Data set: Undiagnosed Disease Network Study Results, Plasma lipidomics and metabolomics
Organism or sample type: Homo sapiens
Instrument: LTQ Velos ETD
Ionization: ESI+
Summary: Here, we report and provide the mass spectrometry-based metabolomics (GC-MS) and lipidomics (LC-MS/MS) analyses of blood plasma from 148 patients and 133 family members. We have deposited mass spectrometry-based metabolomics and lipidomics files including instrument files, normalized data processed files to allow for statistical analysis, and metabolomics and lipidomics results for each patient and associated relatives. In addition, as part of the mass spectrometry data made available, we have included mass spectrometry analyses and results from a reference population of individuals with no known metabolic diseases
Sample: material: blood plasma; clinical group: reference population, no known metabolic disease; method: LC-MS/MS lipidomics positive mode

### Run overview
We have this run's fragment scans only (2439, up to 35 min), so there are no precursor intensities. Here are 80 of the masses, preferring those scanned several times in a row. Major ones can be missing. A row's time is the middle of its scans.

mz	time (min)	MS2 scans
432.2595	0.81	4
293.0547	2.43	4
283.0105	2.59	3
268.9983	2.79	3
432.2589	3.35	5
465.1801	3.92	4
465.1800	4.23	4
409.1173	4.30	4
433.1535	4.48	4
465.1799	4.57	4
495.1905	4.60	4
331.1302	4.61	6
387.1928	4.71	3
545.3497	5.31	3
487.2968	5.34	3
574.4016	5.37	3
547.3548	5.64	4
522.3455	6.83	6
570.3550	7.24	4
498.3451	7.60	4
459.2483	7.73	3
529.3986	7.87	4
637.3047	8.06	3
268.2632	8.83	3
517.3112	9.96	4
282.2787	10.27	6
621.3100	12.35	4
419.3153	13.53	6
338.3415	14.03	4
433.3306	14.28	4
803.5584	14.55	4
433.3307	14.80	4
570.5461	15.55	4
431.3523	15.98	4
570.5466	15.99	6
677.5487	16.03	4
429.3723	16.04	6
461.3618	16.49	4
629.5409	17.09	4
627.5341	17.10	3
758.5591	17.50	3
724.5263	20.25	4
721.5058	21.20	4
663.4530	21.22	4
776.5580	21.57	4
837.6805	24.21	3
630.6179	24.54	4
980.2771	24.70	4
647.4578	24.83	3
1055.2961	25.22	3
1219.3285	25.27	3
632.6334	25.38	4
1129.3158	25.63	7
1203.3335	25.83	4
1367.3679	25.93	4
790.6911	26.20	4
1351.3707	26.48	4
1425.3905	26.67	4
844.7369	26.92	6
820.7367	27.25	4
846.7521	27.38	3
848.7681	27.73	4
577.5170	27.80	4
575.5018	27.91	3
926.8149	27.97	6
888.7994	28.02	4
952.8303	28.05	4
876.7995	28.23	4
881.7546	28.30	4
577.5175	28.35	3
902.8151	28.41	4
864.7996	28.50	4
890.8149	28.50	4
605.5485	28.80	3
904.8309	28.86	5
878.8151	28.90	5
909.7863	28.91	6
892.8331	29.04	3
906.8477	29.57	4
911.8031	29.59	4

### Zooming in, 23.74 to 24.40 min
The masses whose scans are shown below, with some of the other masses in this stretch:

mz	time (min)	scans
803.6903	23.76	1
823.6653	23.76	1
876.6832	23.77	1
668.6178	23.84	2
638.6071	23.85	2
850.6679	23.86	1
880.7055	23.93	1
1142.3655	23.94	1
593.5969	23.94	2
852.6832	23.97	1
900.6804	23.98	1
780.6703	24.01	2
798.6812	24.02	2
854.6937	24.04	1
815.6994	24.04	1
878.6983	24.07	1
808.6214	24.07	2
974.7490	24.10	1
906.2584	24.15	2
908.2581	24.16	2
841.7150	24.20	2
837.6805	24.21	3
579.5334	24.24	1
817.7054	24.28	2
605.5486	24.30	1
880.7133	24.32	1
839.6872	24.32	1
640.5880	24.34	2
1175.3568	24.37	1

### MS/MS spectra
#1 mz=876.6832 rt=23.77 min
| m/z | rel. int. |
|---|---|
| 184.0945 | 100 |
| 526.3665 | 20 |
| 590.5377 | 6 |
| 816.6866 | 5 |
Tentative composition C52H95NO7P+. A better scan would help confirm this.

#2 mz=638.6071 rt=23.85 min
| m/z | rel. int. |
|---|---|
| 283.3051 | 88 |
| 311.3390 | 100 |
Tentative composition C40H80NO4+. A better scan would help confirm this. Some main peaks are unassigned, so the spectrum may be mixed.

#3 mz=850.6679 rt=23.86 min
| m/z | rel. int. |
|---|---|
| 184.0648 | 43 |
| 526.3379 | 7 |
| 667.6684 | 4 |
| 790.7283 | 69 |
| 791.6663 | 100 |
Tentative composition C50H93NO7P+. A better scan would help confirm this.

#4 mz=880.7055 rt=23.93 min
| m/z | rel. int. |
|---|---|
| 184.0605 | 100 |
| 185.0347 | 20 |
A weak lead: PC O-44:5, C52H96NO7P, [M+H]+. What was isolated is the M+2 isotope of that ion.

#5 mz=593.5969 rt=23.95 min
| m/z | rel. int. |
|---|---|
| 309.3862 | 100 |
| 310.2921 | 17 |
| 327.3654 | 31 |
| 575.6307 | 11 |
Ion formula C38H77N2O2+; adduct and structure open. A better scan would help confirm this. Some main peaks are unassigned, so the spectrum may be mixed.

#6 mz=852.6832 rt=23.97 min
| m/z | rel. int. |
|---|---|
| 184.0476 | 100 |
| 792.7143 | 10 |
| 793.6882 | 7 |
Tentative composition C50H95NO7P+. A better scan would help confirm this. Some main peaks are unassigned, so the spectrum may be mixed.

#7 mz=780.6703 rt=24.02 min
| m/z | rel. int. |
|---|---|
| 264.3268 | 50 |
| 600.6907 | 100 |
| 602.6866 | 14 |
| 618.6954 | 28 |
Ion formula C47H90NO7+; adduct and structure open. A better scan would help confirm this. Some main peaks are unassigned, so the spectrum may be mixed.

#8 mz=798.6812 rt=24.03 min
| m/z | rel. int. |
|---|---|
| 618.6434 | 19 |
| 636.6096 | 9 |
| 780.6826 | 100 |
Ion formula C47H92NO8+; adduct and structure open. A better scan would help confirm this.

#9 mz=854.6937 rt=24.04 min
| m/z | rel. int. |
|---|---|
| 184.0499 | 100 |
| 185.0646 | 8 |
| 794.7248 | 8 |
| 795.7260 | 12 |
Tentative composition C50H97NO7P+. A better scan would help confirm this.

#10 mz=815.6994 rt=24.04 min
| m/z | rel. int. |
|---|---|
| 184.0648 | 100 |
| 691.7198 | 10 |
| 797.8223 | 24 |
Likely the lipid SM 42:1;O2 (C47H96N2O6P, [M]+).

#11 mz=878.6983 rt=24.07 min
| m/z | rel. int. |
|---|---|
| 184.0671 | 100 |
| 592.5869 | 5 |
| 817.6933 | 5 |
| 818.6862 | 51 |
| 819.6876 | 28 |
Tentative composition C52H97NO7P+.

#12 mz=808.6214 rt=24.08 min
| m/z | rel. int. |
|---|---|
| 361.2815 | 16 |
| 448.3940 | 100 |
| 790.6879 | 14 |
Ion formula C47H87NO7P+; adduct and structure open. A better scan would help confirm this.

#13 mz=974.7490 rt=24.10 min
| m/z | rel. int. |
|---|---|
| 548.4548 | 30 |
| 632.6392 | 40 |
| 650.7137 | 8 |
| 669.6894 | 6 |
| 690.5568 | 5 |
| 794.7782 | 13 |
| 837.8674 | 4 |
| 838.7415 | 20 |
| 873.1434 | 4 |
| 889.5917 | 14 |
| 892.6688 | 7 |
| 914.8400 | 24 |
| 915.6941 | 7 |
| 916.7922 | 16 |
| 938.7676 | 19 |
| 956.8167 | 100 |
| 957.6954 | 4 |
Fragments: 892.6688 C48H94NO13+, 669.6894 C47H89O+. Tentative composition C54H104NO13+.

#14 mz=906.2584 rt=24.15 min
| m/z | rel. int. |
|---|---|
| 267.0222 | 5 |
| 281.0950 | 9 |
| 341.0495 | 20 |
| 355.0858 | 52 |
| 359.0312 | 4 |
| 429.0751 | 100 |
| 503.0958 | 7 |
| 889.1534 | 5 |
Reads as siloxane background ion. A better scan would help confirm this.

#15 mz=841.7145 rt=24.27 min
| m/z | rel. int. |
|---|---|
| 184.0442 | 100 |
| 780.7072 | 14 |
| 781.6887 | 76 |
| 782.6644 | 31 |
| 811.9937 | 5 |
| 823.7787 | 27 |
Likely the lipid SM 44:2;O2 (C49H97N2O6P, [M+H]+). A better scan would help confirm this.

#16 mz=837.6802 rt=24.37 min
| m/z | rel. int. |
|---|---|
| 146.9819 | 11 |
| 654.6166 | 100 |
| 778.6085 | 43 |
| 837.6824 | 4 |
Fragments: 778.6085 C44H86NNaO6P+, 146.9819 C2H5NaO4P+. Likely the lipid SM 42:1;O2 (C47H95N2O6P, [M+Na]+).

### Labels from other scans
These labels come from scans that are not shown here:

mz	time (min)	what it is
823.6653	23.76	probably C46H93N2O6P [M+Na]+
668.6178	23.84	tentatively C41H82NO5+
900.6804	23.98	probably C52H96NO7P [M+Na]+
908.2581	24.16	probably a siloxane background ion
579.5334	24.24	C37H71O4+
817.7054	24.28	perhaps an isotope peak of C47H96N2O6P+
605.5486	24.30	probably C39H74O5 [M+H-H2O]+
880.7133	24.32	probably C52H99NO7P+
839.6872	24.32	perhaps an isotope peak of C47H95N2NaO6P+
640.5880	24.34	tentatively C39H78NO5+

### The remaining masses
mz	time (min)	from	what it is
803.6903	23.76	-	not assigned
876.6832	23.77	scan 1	tentatively C52H95NO7P+
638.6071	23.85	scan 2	tentatively C40H80NO4+ (the spectrum may be mixed)
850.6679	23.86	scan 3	tentatively C50H93NO7P+
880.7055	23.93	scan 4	perhaps an isotope peak of C52H97NO7P+
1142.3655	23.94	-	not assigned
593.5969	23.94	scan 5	probably C38H77N2O2+ (the spectrum may be mixed)
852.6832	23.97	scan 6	tentatively C50H95NO7P+ (the spectrum may be mixed)
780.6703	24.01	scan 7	probably C47H90NO7+ (the spectrum may be mixed)
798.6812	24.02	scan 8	probably C47H92NO8+
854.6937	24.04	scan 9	tentatively C50H97NO7P+
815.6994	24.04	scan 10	likely SM 42:1;O2, C47H96N2O6P [M]+
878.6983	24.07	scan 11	tentatively C52H97NO7P+
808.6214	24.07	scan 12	probably C47H87NO7P+
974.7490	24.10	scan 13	tentatively C54H104NO13+
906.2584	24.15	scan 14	probably a siloxane background ion
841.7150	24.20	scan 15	likely SM 44:2;O2, C49H97N2O6P [M+H]+
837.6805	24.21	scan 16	likely SM 42:1;O2, C47H95N2O6P [M+Na]+
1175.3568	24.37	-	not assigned